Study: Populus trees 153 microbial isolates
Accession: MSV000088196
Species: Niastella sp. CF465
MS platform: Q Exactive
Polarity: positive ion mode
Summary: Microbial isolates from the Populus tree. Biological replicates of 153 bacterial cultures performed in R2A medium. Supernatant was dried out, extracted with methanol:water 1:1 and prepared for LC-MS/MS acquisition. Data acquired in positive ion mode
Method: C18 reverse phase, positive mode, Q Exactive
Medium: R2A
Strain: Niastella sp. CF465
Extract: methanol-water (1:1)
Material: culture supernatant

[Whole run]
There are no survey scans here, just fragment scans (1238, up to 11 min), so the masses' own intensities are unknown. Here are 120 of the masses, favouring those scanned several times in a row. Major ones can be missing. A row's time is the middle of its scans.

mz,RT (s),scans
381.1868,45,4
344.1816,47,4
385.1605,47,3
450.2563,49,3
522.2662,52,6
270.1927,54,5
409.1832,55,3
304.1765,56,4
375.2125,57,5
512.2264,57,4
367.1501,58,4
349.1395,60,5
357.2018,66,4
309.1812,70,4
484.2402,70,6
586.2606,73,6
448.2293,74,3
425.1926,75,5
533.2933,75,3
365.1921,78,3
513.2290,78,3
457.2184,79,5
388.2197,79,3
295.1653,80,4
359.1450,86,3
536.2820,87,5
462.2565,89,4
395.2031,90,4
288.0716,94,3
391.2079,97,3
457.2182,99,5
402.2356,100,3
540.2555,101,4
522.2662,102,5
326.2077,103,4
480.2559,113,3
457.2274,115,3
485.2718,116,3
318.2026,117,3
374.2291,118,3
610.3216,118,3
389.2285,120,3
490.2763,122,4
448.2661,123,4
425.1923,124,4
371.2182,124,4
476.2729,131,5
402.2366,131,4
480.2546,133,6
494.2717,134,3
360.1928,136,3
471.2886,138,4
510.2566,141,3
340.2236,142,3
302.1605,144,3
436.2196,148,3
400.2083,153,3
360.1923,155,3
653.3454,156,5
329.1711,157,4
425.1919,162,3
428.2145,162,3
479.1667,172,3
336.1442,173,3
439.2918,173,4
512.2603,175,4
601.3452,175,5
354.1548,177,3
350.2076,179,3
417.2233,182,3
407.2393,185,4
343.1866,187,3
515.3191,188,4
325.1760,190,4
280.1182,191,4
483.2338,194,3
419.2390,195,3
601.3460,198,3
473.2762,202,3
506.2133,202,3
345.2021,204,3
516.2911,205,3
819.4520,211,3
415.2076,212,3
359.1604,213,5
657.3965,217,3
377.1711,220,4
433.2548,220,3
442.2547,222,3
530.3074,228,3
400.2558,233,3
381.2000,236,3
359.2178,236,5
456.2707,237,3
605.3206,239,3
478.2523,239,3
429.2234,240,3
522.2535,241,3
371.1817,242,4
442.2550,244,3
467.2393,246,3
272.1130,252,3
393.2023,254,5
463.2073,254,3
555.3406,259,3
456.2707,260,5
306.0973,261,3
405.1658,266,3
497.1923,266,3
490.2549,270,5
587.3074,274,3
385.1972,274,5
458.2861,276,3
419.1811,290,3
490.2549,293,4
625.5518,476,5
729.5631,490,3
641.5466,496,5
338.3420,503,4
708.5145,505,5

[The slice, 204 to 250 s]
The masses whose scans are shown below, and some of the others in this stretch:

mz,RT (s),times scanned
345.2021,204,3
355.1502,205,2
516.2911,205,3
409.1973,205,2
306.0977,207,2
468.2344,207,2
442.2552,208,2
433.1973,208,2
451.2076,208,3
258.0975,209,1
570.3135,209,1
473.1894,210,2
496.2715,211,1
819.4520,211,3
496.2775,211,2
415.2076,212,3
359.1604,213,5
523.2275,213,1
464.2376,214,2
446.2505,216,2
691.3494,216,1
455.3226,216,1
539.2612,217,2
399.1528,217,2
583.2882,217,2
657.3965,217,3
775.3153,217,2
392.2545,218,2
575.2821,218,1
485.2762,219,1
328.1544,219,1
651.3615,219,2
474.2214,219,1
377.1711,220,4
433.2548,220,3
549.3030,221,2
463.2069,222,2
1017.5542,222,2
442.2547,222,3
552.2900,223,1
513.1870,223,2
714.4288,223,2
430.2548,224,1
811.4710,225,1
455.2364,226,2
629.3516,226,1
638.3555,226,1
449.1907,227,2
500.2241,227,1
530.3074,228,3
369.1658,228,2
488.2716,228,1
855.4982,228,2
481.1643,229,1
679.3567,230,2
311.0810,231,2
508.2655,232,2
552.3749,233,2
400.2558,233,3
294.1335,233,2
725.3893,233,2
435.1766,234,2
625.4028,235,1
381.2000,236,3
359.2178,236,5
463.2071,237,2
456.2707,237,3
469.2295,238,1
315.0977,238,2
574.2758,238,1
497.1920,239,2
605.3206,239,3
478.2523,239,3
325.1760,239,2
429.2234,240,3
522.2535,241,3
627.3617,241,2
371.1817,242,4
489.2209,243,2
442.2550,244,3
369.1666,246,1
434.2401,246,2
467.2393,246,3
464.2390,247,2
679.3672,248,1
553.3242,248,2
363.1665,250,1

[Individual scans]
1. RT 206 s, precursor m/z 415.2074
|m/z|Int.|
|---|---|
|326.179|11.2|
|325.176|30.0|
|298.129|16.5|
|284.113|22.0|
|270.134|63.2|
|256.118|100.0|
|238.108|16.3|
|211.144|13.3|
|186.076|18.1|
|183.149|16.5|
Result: Likely formula C19H30N2O8 ([M+H]+, ion C19H31N2O8+). (p = 0.98). Class: Carboxylic acids and derivatives.
Assigned peaks:
  183.149 C10H19N2O+
  186.076 C8H12NO4+
  211.144 C11H19N2O2+
  238.108 C12H16NO4+
  256.118 C12H18NO5+
  270.134 C13H20NO5+
  284.113 C13H18NO6+
  298.129 C14H20NO6+
  325.176 C16H25N2O5+ (loss of C3H6O3)

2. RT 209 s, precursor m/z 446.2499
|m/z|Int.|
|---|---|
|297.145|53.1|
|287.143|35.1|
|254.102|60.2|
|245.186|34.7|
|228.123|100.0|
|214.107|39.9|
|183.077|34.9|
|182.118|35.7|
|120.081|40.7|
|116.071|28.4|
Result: Likely formula C20H35N3O8 ([M+H]+, ion C20H36N3O8+). (p = 0.81).
Assigned peaks:
  116.071 C5H10NO2+
  182.118 C10H16NO2+
  183.077 C8H11N2O3+
  214.107 C10H16NO4+
  228.123 C11H18NO4+
  245.186 C12H25N2O3+
  254.102 C12H16NO5+
  297.145 C14H21N2O5+

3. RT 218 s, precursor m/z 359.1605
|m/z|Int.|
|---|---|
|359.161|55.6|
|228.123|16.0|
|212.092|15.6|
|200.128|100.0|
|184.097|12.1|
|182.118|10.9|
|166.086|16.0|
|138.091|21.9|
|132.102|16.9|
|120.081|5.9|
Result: Ion formula probably C19H23N2O5+. (p = 0.80).
Assigned peaks:
  132.102 C6H14NO2+
  138.091 C8H12NO+
  166.086 C9H12NO2+
  182.118 C10H16NO2+
  184.097 C9H14NO3+
  200.128 C10H18NO3+
  212.092 C10H14NO4+
  228.123 C11H18NO4+
  359.161 precursor

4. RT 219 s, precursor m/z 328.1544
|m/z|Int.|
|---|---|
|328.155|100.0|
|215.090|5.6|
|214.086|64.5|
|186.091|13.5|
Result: Likely formula C19H21NO4 ([M+H]+, ion C19H22NO4+). (p = 0.74).
Assigned peaks:
  186.091 C12H12NO+
  214.086 C13H12NO2+
  328.155 precursor

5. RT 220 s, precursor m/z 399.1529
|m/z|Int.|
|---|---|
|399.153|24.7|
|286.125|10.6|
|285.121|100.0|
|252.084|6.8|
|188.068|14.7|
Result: Likely formula C19H24N2O6 ([M+Na]+, ion C19H24N2NaO6+). (p = 0.98).
Assigned peaks:
  188.068 C9H11NNaO2+
  252.084 C10H15NNaO5+
  285.121 C14H18N2NaO3+
  399.153 precursor

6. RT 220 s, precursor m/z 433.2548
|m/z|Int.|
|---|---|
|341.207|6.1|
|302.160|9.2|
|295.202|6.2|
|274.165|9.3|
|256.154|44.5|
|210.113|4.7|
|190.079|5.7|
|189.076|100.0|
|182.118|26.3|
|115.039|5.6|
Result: Likely formula C20H36N2O8 ([M+H]+, ion C20H37N2O8+). (p = 0.92). Class: Carboxylic acids and derivatives.
Assigned peaks:
  115.039 C5H7O3+
  182.118 C10H16NO2+
  189.076 C8H13O5+
  210.113 C11H16NO3+
  256.154 C13H22NO4+
  274.165 C13H24NO5+
  295.202 C16H27N2O3+
  302.160 C14H24NO6+
  341.207 C17H29N2O5+ (loss of C3H8O3)

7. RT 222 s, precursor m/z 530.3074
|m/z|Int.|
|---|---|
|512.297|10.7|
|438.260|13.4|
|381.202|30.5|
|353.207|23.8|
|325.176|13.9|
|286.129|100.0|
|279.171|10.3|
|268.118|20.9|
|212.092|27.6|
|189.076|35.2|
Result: Likely formula C25H43N3O9 ([M+H]+, ion C25H44N3O9+). (p = 0.98). Class: Carboxylic acids and derivatives.
Assigned peaks:
  189.076 C8H13O5+
  212.092 C10H14NO4+
  268.118 C13H18NO5+
  279.171 C15H23N2O3+
  286.129 C13H20NO6+
  325.176 C16H25N2O5+
  353.207 C18H29N2O5+
  381.202 C19H29N2O6+
  438.260 C22H36N3O6+ (loss of C3H8O3)
  512.297 C25H42N3O8+ (loss of H2O)

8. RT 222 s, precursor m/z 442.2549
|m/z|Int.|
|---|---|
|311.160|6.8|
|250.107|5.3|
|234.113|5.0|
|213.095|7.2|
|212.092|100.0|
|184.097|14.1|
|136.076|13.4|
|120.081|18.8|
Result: Likely formula C21H35N3O7 ([M+H]+, ion C21H36N3O7+). (p = 0.95). Class: Carboxylic acids and derivatives.
Assigned peaks:
  136.076 C8H10NO+
  184.097 C9H14NO3+
  212.092 C10H14NO4+
  234.113 C13H16NO3+
  250.107 C13H16NO4+
  311.160 C15H23N2O5+

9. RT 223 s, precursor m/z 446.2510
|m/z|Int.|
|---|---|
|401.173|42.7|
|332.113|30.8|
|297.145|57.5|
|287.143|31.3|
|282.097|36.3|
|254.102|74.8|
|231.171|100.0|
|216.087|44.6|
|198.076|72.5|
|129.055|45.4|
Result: Likely formula C20H35N3O8 ([M+H]+, ion C20H36N3O8+). (p = 0.96).
Assigned peaks:
  129.055 C6H9O3+
  198.076 C9H12NO4+
  216.087 C9H14NO5+
  231.171 C11H23N2O3+
  254.102 C12H16NO5+
  297.145 C14H21N2O5+

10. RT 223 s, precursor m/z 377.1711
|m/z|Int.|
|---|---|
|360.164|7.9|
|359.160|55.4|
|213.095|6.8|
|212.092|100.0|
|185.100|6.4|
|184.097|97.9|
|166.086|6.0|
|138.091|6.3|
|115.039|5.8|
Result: Comes out with scan 5, and together they fit one molecule, C19H24N2O6, as [M+Na]+ there and [M+H]+ here. That would make the ion C19H25N2O6+.
Assigned peaks:
  115.039 C5H7O3+
  138.091 C8H12NO+
  166.086 C9H12NO2+
  184.097 C9H14NO3+
  212.092 C10H14NO4+
  359.160 C19H23N2O5+ (loss of H2O)
Chance of each structure for C19H24N2O6 [M+H]+:
  O=C(O)CCCC(=O)N1CCCC1C(=O)NC(Cc1ccccc1)C(=O)O (in silico) (16%)
  none of these (84%)

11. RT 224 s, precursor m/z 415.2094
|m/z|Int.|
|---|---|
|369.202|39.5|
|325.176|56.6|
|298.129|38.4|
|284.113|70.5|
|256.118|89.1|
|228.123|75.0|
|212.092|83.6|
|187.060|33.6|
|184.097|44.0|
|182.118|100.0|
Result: Likely formula C19H30N2O8 ([M+H]+, ion C19H31N2O8+). (p = 0.90). Class: Carboxylic acids and derivatives.
Assigned peaks:
  182.118 C10H16NO2+
  184.097 C9H14NO3+
  187.060 C8H11O5+
  212.092 C10H14NO4+
  228.123 C11H18NO4+
  256.118 C12H18NO5+
  284.113 C13H18NO6+
  298.129 C14H20NO6+
  325.176 C16H25N2O5+ (loss of C3H6O3)
  369.202 C18H29N2O6+ (loss of CH2O2)

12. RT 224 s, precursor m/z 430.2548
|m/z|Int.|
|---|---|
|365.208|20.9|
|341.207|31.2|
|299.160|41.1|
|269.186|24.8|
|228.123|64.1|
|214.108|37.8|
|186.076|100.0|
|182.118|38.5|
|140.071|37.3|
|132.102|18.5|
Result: Likely formula C20H35N3O7 ([M+H]+, ion C20H36N3O7+). (p = 0.95). Class: Carboxylic acids and derivatives.
Assigned peaks:
  132.102 C6H14NO2+
  140.071 C7H10NO2+
  182.118 C10H16NO2+
  186.076 C8H12NO4+
  214.108 C10H16NO4+
  228.123 C11H18NO4+
  269.186 C14H25N2O3+
  299.160 C14H23N2O5+
  341.207 C17H29N2O5+ (loss of C3H7NO2)
  365.208 C19H29N2O5+

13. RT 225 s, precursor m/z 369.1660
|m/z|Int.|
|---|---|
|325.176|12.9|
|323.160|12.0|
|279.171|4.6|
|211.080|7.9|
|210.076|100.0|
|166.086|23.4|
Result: Likely formula C17H24N2O7 ([M+H]+, ion C17H25N2O7+). (p = 0.89). Class: Carboxylic acids and derivatives.
Assigned peaks:
  166.086 C9H12NO2+
  210.076 C10H12NO4+
  279.171 C15H23N2O3+ (loss of C2H2O4)
  323.160 C16H23N2O5+ (loss of CH2O2)
  325.176 C16H25N2O5+ (loss of CO2)

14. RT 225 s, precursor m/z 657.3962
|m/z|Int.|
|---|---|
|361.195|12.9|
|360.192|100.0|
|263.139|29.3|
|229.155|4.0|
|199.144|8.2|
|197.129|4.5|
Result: Likely CC(C)C(N)C(=O)NC(C(=O)NC(C(=O)N1CCCC1C(=O)N1CCCC1C(=O)NC(Cc1ccccc1)C(=O)O)C(C)C)C(C)C or a close isomer (C34H52N6O7, [M+H]+). (p = 0.72). Class: Polypeptides.
Assigned peaks:
  197.129 C10H17N2O2+
  199.144 C10H19N2O2+
  229.155 C11H21N2O3+
  263.139 C14H19N2O3+
  360.192 C19H26N3O4+

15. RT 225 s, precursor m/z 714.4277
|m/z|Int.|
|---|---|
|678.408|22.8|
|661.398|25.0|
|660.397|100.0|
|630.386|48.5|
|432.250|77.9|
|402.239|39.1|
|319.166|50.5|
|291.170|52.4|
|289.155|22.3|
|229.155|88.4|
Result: Losses from the precursor: 2 H2O to 678.408, 3 H2O to 660.397. No formula scored well. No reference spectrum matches.

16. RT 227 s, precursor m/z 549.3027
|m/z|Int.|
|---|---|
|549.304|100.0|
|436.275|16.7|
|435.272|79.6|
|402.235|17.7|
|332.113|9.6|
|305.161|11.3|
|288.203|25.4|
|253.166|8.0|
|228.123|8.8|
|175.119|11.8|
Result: Likely formula C26H40N6O7 ([M+H]+, ion C26H41N6O7+). (p = 0.91).
Assigned peaks:
  175.119 C6H15N4O2+
  228.123 C11H18NO4+
  253.166 C12H21N4O2+
  288.203 C12H26N5O3+
  305.161 C15H21N4O3+
  332.113 C17H18NO6+
  402.235 C17H32N5O6+
  435.272 C21H35N6O4+
  549.304 precursor

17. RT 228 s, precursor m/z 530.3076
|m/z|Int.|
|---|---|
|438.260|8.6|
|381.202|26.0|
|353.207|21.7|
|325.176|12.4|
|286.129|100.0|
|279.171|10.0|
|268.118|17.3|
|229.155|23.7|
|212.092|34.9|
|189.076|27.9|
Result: Likely formula C25H43N3O9 ([M+H]+, ion C25H44N3O9+). (p = 0.96). Class: Carboxylic acids and derivatives.
Assigned peaks:
  189.076 C8H13O5+
  212.092 C10H14NO4+
  229.155 C11H21N2O3+
  268.118 C13H18NO5+
  279.171 C15H23N2O3+
  286.129 C13H20NO6+
  325.176 C16H25N2O5+
  353.207 C18H29N2O5+
  381.202 C19H29N2O6+
  438.260 C22H36N3O6+ (loss of C3H8O3)

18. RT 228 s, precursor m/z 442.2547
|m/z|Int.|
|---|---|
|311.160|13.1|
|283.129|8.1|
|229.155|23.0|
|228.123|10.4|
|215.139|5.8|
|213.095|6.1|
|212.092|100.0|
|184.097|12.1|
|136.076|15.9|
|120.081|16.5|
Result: Likely formula C21H35N3O7 ([M+H]+, ion C21H36N3O7+). (p = 0.93).
Assigned peaks:
  136.076 C8H10NO+
  184.097 C9H14NO3+
  212.092 C10H14NO4+
  215.139 C10H19N2O3+
  228.123 C11H18NO4+
  229.155 C11H21N2O3+
  283.129 C13H19N2O5+
  311.160 C15H23N2O5+

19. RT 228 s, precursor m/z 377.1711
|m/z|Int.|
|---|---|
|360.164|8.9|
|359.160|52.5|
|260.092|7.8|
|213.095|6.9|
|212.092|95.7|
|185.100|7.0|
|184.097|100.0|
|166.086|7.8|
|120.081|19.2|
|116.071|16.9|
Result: Comes out with scan 5, and together they fit one molecule, C19H24N2O6, as [M+Na]+ there and [M+H]+ here. That would make the ion C19H25N2O6+.
Assigned peaks:
  116.071 C5H10NO2+
  166.086 C9H12NO2+
  184.097 C9H14NO3+
  212.092 C10H14NO4+
  260.092 C14H14NO4+
  359.160 C19H23N2O5+ (loss of H2O)
Chance of each structure for C19H24N2O6 [M+H]+:
  O=C(O)CCCC(=O)N1CCCC1C(=O)NC(Cc1ccccc1)C(=O)O (in silico) (16%)
  none of these (84%)

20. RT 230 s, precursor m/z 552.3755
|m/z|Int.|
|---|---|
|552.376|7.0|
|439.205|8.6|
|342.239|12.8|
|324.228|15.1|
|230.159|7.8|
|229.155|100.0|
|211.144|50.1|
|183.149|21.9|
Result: Likely formula C28H49N5O6 ([M+H]+, ion C28H50N5O6+). (p = 0.96). Class: Carboxylic acids and derivatives.
Assigned peaks:
  183.149 C10H19N2O+
  211.144 C11H19N2O2+
  229.155 C11H21N2O3+
  324.228 C17H30N3O3+
  342.239 C17H32N3O4+
  552.376 precursor
Chance of each structure for C28H49N5O6 [M+H]+:
  CC(C)CC(N)C(=O)N1CCCC1C(=O)NC(CC(C)C)C(=O)N1CCCC1C(=O)NC(CC(C)C)C(=O)O (33%)
  CCC(C)C(N)C(=O)N1CCCC1C(=O)NC(C(=O)N1CCCC1C(=O)NC(C(=O)O)C(C)CC)C(C)CC (in silico) (10%)
  none of these (57%)

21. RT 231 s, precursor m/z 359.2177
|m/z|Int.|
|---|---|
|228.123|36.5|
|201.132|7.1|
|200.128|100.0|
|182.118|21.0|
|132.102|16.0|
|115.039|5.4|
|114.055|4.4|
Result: Likely formula C17H30N2O6 ([M+H]+, ion C17H31N2O6+). (p = 1.00).
Assigned peaks:
  114.055 C5H8NO2+
  115.039 C5H7O3+
  132.102 C6H14NO2+
  182.118 C10H16NO2+
  200.128 C10H18NO3+
  228.123 C11H18NO4+

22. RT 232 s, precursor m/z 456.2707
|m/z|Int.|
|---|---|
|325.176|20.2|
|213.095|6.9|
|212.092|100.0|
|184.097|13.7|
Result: Likely formula C22H37N3O7 ([M+H]+, ion C22H38N3O7+). (p = 0.93).
Assigned peaks:
  184.097 C9H14NO3+
  212.092 C10H14NO4+
  325.176 C16H25N2O5+

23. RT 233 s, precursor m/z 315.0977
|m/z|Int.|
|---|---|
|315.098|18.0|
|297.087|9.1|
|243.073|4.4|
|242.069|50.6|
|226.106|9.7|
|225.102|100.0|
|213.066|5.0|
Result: Likely formula C16H14N2O5 ([M+H]+, ion C16H15N2O5+). (p = 0.96).
Assigned peaks:
  213.066 C12H9N2O2+
  225.102 C14H13N2O+ (loss of C2H2O4)
  242.069 C13H10N2O3+•
  297.087 C16H13N2O4+ (loss of H2O)
  315.098 precursor

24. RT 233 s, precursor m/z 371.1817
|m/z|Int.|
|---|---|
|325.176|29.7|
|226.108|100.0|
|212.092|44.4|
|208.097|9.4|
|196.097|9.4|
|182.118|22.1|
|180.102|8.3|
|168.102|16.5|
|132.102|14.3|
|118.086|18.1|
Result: Likely formula C17H26N2O7 ([M+H]+, ion C17H27N2O7+). (p = 0.97). Class: Carboxylic acids and derivatives.
Assigned peaks:
  118.086 C5H12NO2+
  132.102 C6H14NO2+
  168.102 C9H14NO2+
  180.102 C10H14NO2+
  182.118 C10H16NO2+
  196.097 C10H14NO3+
  208.097 C11H14NO3+
  212.092 C10H14NO4+
  226.108 C11H16NO4+
  325.176 C16H25N2O5+ (loss of CH2O2)

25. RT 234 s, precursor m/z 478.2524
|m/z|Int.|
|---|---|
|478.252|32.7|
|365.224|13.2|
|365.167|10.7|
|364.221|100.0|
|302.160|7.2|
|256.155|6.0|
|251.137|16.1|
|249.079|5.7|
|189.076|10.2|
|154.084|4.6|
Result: Elutes with scan 22, and the two masses fit one molecule, C22H37N3O7, as [M+H]+ there and [M+Na]+ here. So this ion is probably C22H37N3NaO7+.
Assigned peaks:
  154.084 C6H13NNaO2+
  189.076 C8H13O5+
  251.137 C11H20N2NaO3+
  256.155 C13H22NO4+
  302.160 C14H24NO6+
  364.221 C17H31N3NaO4+
  365.167 C16H26N2NaO6+
  478.252 precursor

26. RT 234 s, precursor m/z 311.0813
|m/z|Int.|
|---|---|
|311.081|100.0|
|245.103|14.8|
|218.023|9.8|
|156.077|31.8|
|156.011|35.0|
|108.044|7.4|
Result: [M+H]+ of Sulfadimethoxine (C12H14N4O4S); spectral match. COc1cc(NS(=O)(=O)c2ccc(N)cc2)nc(OC)n1.
Assigned peaks:
  108.044 C6H6NO+
  156.011 C6H6NO2S+
  156.077 C6H10N3O2+
  218.023 C6H8N3O4S+ (loss of C6H7N)
  245.103 C12H13N4O2+ (loss of H2O2S)
  311.081 precursor

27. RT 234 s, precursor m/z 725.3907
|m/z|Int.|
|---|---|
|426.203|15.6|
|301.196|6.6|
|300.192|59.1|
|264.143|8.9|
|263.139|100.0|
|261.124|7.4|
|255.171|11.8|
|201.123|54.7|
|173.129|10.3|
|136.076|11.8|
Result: Likely formula C37H52N6O9 ([M+H]+, ion C37H53N6O9+). (p = 0.98). Class: Carboxylic acids and derivatives.
Assigned peaks:
  136.076 C8H10NO+
  173.129 C8H17N2O2+
  201.123 C9H17N2O3+
  255.171 C13H23N2O3+
  261.124 C14H17N2O3+
  263.139 C14H19N2O3+
  300.192 C14H26N3O4+
  426.203 C23H28N3O5+
Chance of each structure for C37H52N6O9 [M+H]+:
  CC(C)CC(NC(=O)C(N)CO)C(=O)NC(C(=O)NC(Cc1ccc(O)cc1)C(=O)N1CCCC1C(=O)NC(Cc1ccccc1)C(=O)O)C(C)C (in silico) (10%)
  none of these (90%)

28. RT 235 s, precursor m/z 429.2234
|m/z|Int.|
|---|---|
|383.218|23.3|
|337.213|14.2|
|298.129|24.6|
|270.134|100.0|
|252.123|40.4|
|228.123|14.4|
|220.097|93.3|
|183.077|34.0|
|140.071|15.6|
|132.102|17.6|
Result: Likely formula C20H32N2O8 ([M+H]+, ion C20H33N2O8+). (p = 0.86). Class: Carboxylic acids and derivatives.
Assigned peaks:
  132.102 C6H14NO2+
  140.071 C7H10NO2+
  183.077 C8H11N2O3+
  220.097 C12H14NO3+
  228.123 C11H18NO4+
  252.123 C13H18NO4+
  270.134 C13H20NO5+
  298.129 C14H20NO6+
  337.213 C18H29N2O4+ (loss of C2H4O4)
  383.218 C19H31N2O6+ (loss of CH2O2)

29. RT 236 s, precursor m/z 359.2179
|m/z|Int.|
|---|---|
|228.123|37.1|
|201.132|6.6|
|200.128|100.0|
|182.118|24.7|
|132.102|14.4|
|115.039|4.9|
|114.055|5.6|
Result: Likely formula C17H30N2O6 ([M+H]+, ion C17H31N2O6+). (p = 1.00). Class: Carboxylic acids and derivatives.
Assigned peaks:
  114.055 C5H8NO2+
  115.039 C5H7O3+
  132.102 C6H14NO2+
  182.118 C10H16NO2+
  200.128 C10H18NO3+
  228.123 C11H18NO4+

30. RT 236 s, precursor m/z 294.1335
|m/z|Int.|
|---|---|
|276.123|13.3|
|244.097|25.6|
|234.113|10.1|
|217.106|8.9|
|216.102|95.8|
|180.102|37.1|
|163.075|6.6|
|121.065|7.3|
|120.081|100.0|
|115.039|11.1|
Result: Likely formula C15H19NO5 ([M+H]+, ion C15H20NO5+). (p = 1.00). Class: Carboxylic acids and derivatives.
Assigned peaks:
  115.039 C5H7O3+
  121.065 C8H9O+
  163.075 C10H11O2+
  180.102 C10H14NO2+
  216.102 C13H14NO2+ (loss of C2H6O3)
  234.113 C13H16NO3+ (loss of C2H4O2)
  244.097 C14H14NO3+
  276.123 C15H18NO4+ (loss of H2O)
Chance of each structure for C15H19NO5 [M+H]+:
  COC(=O)C(Cc1ccccc1)NC(=O)CC(C)C(=O)O (6%)
  COC(=O)C(Cc1ccccc1)NC(=O)CCCC(=O)O (5%)
  COC(=O)C(Cc1ccccc1)NC(=O)C(C)CC(=O)O (5%)
  none of these (84%)

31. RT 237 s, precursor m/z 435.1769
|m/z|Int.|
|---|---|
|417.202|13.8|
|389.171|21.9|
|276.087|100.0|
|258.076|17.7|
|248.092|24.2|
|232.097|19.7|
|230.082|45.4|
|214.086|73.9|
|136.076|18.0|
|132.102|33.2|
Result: Likely formula C21H26N2O8 ([M+H]+, ion C21H27N2O8+). (p = 0.87). Class: Carboxylic acids and derivatives.
Assigned peaks:
  132.102 C6H14NO2+
  136.076 C8H10NO+
  214.086 C13H12NO2+
  230.082 C13H12NO3+
  232.097 C13H14NO3+
  248.092 C13H14NO4+
  258.076 C14H12NO4+
  276.087 C14H14NO5+
  389.171 C20H25N2O6+ (loss of CH2O2)

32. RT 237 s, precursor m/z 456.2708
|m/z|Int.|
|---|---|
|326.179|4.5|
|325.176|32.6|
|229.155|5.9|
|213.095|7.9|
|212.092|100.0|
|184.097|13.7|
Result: Likely formula C22H37N3O7 ([M+H]+, ion C22H38N3O7+). (p = 0.93).
Assigned peaks:
  184.097 C9H14NO3+
  212.092 C10H14NO4+
  229.155 C11H21N2O3+
  325.176 C16H25N2O5+

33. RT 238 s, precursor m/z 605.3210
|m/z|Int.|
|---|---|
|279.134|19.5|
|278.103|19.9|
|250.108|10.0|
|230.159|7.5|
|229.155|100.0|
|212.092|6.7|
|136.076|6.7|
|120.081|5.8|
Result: Ion formula probably C30H45N4O9+. (p = 0.58).
Assigned peaks:
  136.076 C8H10NO+
  212.092 C10H14NO4+
  229.155 C11H21N2O3+
  250.108 C13H16NO4+
  278.103 C14H16NO5+
  279.134 C14H19N2O4+

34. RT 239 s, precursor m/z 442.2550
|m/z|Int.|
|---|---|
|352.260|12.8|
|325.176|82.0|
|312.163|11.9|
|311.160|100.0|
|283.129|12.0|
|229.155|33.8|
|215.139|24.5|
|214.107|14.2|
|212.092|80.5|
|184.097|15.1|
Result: Likely formula C21H35N3O7 ([M+H]+, ion C21H36N3O7+). (p = 0.88).
Assigned peaks:
  184.097 C9H14NO3+
  212.092 C10H14NO4+
  214.107 C10H16NO4+
  215.139 C10H19N2O3+
  229.155 C11H21N2O3+
  283.129 C13H19N2O5+
  311.160 C15H23N2O5+
  325.176 C16H25N2O5+
  352.260 C19H34N3O3+ (loss of C2H2O4)

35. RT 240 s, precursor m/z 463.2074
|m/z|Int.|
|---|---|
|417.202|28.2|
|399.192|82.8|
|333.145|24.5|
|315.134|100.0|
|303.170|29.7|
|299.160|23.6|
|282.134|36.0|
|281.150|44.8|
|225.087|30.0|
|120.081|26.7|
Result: Likely formula C23H30N2O8 ([M+H]+, ion C23H31N2O8+). (p = 0.86).
Assigned peaks:
  225.087 C10H13N2O4+
  281.150 C14H21N2O4+
  282.134 C14H20NO5+
  299.160 C14H23N2O5+
  303.170 C17H23N2O3+
  315.134 C17H19N2O4+
  333.145 C17H21N2O5+
  399.192 C22H27N2O5+ (loss of CH2O2 + H2O)
  417.202 C22H29N2O6+ (loss of CH2O2)

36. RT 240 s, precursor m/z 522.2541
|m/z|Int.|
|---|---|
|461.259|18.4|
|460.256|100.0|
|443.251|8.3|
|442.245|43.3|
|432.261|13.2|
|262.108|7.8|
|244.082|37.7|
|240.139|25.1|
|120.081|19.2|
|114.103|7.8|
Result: Low-mass fragments fit 114.103 C5H12N3+. No formula scored well. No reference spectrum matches.

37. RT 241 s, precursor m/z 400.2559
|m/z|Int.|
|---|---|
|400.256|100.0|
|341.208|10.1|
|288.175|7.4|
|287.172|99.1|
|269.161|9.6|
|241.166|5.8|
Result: Likely formula C18H33N5O5 ([M+H]+, ion C18H34N5O5+). (p = 0.97). Class: Carboxylic acids and derivatives.
Assigned peaks:
  241.166 C11H21N4O2+
  269.161 C12H21N4O3+
  287.172 C12H23N4O4+
  341.208 C17H29N2O5+ (loss of CH5N3)
  400.256 precursor

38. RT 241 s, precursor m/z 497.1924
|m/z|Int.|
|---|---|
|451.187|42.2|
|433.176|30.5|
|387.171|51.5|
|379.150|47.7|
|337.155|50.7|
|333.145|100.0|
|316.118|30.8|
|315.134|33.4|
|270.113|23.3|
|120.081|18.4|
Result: Composition C26H29N2O8+; not identified further. (p = 0.97). Class: Carboxylic acids and derivatives.
Assigned peaks:
  270.113 C16H16NO3+
  315.134 C17H19N2O4+
  316.118 C17H18NO5+
  333.145 C17H21N2O5+
  337.155 C20H21N2O3+
  379.150 C18H23N2O7+
  387.171 C24H23N2O3+
  433.176 C25H25N2O5+ (loss of CH2O2 + H2O)
  451.187 C25H27N2O6+ (loss of CH2O2)

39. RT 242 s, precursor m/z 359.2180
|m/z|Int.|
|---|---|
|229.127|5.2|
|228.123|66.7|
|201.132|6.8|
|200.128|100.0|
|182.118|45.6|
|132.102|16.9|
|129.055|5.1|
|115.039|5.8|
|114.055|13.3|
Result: Likely formula C17H30N2O6 ([M+H]+, ion C17H31N2O6+). (p = 0.97).
Assigned peaks:
  114.055 C5H8NO2+
  115.039 C5H7O3+
  129.055 C6H9O3+
  132.102 C6H14NO2+
  182.118 C10H16NO2+
  200.128 C10H18NO3+
  228.123 C11H18NO4+

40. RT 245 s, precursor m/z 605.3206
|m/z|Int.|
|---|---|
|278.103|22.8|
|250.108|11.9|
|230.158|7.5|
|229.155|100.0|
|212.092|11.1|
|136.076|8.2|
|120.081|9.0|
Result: Ion formula probably C30H45N4O9+. (p = 0.58).
Assigned peaks:
  136.076 C8H10NO+
  212.092 C10H14NO4+
  229.155 C11H21N2O3+
  250.108 C13H16NO4+
  278.103 C14H16NO5+

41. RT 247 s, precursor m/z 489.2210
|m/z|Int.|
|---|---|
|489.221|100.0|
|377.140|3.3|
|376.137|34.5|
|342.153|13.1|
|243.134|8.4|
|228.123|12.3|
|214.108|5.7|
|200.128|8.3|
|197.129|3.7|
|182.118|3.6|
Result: Likely formula C23H34N2O8 ([M+Na]+, ion C23H34N2NaO8+). Another ion of the same compound would help confirm this. (p = 0.84).
Assigned peaks:
  182.118 C10H16NO2+
  197.129 C10H17N2O2+
  200.128 C10H18NO3+
  214.108 C10H16NO4+
  228.123 C11H18NO4+
  243.134 C11H19N2O4+
  342.153 C14H25NNaO7+
  376.137 C17H23NNaO7+
  489.221 precursor

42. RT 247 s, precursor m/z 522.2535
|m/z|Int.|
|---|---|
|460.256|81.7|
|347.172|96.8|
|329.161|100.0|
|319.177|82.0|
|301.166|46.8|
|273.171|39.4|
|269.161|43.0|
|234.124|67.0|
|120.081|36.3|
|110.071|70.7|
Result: Low-mass fragments fit 110.071 C5H8N3+. Commonly read as 110.071 (histidine immonium), though other structures fit. No formula scored well. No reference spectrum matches.

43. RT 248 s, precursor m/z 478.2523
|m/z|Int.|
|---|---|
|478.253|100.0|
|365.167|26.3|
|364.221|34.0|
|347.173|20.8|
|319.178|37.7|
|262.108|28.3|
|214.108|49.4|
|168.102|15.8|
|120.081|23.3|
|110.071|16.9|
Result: This mass peaks at the same time as that of scan 22, and the two masses fit one molecule, C22H37N3O7, as [M+H]+ there and [M+Na]+ here. The ion is then C22H37N3NaO7+.
Assigned peaks:
  110.071 C5H8N3+
  168.102 C9H14NO2+
  214.108 C10H16NO4+
  262.108 C14H16NO4+
  364.221 C17H31N3NaO4+
  365.167 C16H26N2NaO6+
  478.253 precursor

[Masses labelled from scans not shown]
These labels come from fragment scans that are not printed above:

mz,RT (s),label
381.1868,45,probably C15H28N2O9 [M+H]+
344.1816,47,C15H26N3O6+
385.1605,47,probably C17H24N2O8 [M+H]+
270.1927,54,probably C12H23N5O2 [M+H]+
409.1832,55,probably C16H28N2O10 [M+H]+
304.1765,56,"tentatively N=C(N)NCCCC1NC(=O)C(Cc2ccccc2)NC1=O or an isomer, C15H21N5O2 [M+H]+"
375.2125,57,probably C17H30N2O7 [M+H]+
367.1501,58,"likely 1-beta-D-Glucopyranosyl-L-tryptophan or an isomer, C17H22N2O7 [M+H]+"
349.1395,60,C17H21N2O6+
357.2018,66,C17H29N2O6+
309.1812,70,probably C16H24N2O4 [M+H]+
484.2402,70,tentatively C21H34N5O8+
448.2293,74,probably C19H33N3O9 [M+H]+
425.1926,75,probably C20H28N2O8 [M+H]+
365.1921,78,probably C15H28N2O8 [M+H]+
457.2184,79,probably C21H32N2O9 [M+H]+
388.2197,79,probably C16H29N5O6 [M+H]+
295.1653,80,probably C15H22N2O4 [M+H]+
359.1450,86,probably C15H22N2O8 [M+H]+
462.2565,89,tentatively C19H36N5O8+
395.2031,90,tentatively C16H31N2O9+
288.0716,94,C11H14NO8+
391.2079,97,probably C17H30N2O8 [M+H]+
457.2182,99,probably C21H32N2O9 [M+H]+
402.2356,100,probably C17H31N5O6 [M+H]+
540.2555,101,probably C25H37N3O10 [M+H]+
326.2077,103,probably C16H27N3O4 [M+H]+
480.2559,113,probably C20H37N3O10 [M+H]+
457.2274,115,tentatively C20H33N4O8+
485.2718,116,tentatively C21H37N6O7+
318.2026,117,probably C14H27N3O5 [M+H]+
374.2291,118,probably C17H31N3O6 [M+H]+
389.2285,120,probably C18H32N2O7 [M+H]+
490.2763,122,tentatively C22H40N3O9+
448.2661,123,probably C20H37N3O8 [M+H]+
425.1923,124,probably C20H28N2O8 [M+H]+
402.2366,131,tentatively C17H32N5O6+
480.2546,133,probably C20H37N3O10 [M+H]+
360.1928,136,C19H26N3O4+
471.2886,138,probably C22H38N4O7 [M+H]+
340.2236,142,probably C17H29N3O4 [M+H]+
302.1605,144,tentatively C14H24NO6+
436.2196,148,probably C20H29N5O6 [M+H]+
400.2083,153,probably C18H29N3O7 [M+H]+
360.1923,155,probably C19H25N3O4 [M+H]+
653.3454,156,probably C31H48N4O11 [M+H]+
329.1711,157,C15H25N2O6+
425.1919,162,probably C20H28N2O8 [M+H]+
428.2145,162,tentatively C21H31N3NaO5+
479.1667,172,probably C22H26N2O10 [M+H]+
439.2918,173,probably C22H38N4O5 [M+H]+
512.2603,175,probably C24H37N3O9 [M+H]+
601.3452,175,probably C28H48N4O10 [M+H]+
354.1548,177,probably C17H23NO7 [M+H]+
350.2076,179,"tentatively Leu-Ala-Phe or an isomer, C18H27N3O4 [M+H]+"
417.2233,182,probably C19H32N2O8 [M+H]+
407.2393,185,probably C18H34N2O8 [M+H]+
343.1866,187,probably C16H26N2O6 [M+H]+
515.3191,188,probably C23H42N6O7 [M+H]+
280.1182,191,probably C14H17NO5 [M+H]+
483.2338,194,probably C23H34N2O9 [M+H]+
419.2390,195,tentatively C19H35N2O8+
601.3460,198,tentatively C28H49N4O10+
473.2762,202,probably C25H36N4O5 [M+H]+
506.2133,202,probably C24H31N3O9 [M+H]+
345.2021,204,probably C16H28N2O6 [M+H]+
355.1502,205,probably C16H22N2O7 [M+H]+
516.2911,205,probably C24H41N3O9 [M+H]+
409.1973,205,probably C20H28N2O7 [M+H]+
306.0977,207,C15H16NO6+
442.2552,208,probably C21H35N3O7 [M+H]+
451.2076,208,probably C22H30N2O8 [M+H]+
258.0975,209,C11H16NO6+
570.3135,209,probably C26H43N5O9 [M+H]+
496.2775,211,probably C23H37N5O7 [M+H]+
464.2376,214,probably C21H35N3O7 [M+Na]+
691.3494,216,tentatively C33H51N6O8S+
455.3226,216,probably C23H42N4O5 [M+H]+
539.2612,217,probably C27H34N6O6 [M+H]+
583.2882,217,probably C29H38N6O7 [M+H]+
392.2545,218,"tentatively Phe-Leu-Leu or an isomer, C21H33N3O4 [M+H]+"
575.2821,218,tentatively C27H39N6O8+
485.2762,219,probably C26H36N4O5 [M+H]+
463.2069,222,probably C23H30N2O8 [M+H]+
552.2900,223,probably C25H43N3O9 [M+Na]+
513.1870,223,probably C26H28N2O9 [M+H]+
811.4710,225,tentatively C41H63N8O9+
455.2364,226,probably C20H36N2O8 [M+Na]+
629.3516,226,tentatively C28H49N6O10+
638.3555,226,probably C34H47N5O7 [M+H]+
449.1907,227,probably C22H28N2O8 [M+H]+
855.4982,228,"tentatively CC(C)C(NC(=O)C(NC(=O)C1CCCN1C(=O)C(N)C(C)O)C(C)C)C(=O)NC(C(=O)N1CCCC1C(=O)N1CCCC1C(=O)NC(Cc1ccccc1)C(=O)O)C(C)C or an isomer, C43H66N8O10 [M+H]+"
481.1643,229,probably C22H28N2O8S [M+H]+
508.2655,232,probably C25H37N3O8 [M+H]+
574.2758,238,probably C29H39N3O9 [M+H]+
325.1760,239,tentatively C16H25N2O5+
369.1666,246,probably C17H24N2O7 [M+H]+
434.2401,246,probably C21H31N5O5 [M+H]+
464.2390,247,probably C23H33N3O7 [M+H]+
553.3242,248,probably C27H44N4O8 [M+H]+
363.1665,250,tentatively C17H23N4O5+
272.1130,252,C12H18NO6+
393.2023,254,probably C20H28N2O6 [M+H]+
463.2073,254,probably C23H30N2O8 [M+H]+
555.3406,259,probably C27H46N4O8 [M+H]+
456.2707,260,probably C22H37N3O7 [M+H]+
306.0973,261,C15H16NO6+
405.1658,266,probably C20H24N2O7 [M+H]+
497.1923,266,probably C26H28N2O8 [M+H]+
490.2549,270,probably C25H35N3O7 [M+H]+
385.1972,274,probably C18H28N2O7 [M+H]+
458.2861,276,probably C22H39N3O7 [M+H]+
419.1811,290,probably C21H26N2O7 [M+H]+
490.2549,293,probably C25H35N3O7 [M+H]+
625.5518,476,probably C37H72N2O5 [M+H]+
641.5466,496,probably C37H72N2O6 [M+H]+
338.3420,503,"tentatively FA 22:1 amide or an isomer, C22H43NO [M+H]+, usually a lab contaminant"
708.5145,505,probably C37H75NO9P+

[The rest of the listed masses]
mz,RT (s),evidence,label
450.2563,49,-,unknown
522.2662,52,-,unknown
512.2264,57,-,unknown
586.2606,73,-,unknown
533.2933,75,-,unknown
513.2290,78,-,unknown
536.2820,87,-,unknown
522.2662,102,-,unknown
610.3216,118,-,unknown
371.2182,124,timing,probably [M+H-H2O]+ of the molecule that gives 389.2285 (C18H32N2O7)
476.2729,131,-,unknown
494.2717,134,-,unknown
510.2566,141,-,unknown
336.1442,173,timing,probably [M+H-H2O]+ of the molecule that gives 354.1548 (C17H23NO7)
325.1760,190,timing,probably [M+H-H2O]+ of the molecule that gives 343.1866 (C16H26N2O6)
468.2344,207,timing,probably [M+NH4]+ of the molecule that gives 451.2076 (C22H30N2O8)
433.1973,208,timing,probably [M+H-H2O]+ of the molecule that gives 451.2076 (C22H30N2O8)
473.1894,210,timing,probably [M+Na]+ of the molecule that gives 451.2076 (C22H30N2O8)
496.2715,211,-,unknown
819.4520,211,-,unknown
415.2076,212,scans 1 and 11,probably C19H30N2O8 [M+H]+
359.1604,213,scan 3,tentatively C19H23N2O5+
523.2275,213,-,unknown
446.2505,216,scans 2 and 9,probably C20H35N3O8 [M+H]+
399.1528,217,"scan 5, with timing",probably [M+Na]+ of the molecule that gives 377.1711 (C19H24N2O6)
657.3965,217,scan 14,"likely CC(C)C(N)C(=O)NC(C(=O)NC(C(=O)N1CCCC1C(=O)N1CCCC1C(=O)NC(Cc1ccccc1)C(=O)O)C(C)C)C(C)C or an isomer, C34H52N6O7 [M+H]+"
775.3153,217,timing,probably [2M+Na]+ of the molecule that gives 377.1711 (C19H24N2O6)
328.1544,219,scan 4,probably C19H21NO4 [M+H]+
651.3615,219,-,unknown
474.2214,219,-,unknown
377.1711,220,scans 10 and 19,probably C19H24N2O6 [M+H]+
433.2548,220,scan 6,probably C20H36N2O8 [M+H]+
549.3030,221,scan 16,probably C26H40N6O7 [M+H]+
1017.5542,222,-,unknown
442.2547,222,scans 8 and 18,probably C21H35N3O7 [M+H]+
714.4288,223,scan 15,unknown
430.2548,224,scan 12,probably C20H35N3O7 [M+H]+
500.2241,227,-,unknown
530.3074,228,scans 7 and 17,probably C25H43N3O9 [M+H]+
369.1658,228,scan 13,probably C17H24N2O7 [M+H]+
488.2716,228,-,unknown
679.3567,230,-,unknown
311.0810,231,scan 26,"putatively Sulfadimethoxine, C12H14N4O4S [M+H]+, often an added standard"
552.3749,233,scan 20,probably C28H49N5O6 [M+H]+
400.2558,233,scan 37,probably C18H33N5O5 [M+H]+
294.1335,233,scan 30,probably C15H19NO5 [M+H]+
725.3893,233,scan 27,probably C37H52N6O9 [M+H]+
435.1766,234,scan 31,probably C21H26N2O8 [M+H]+
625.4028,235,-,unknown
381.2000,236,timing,probably [M+Na]+ of the molecule that gives 359.2178 (C17H30N2O6)
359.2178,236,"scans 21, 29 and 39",probably C17H30N2O6 [M+H]+
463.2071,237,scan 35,probably C23H30N2O8 [M+H]+
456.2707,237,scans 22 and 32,probably C22H37N3O7 [M+H]+
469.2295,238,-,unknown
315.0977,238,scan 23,probably C16H14N2O5 [M+H]+
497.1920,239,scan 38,C26H29N2O8+
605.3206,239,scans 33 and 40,tentatively C30H45N4O9+
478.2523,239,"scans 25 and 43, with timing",probably [M+Na]+ of the molecule that gives 456.2707 (C22H37N3O7)
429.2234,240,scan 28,probably C20H32N2O8 [M+H]+
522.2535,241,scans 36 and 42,unknown
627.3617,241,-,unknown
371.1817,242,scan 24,probably C17H26N2O7 [M+H]+
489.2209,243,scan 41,probably C23H34N2O8 [M+Na]+
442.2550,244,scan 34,probably C21H35N3O7 [M+H]+
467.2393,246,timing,probably [M+H]+ of the molecule that gives 489.2209 (C23H34N2O8)
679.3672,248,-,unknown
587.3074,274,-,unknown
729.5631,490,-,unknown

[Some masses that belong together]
- At 120 s, 2 masses probably come from one molecule, C18H32N2O7: 389.2285 [M+H]+ and 371.2182 [M+H-H2O]+.
- At 177 s, 2 masses probably come from one molecule, C17H23NO7: 354.1548 [M+H]+ and 336.1442 [M+H-H2O]+.
- At 187 s, 2 masses probably come from one molecule, C16H26N2O6: 343.1866 [M+H]+ and 325.1760 [M+H-H2O]+.
- At 208 s, 4 masses probably come from one molecule, C22H30N2O8: 451.2076 [M+H]+, 473.1894 [M+Na]+, 468.2344 [M+NH4]+ and 433.1973 [M+H-H2O]+.
- At 220 s, 3 masses probably come from one molecule, C19H24N2O6: 377.1711 [M+H]+, 399.1528 [M+Na]+ and 775.3153 [2M+Na]+.
- At 236 s, 2 masses probably come from one molecule, C17H30N2O6: 359.2178 [M+H]+ and 381.2000 [M+Na]+.
- At 237 s, 2 masses probably come from one molecule, C22H37N3O7: 456.2707 [M+H]+ and 478.2523 [M+Na]+.
- At 243 s, 2 masses probably come from one molecule, C23H34N2O8: 489.2209 [M+Na]+ and 467.2393 [M+H]+.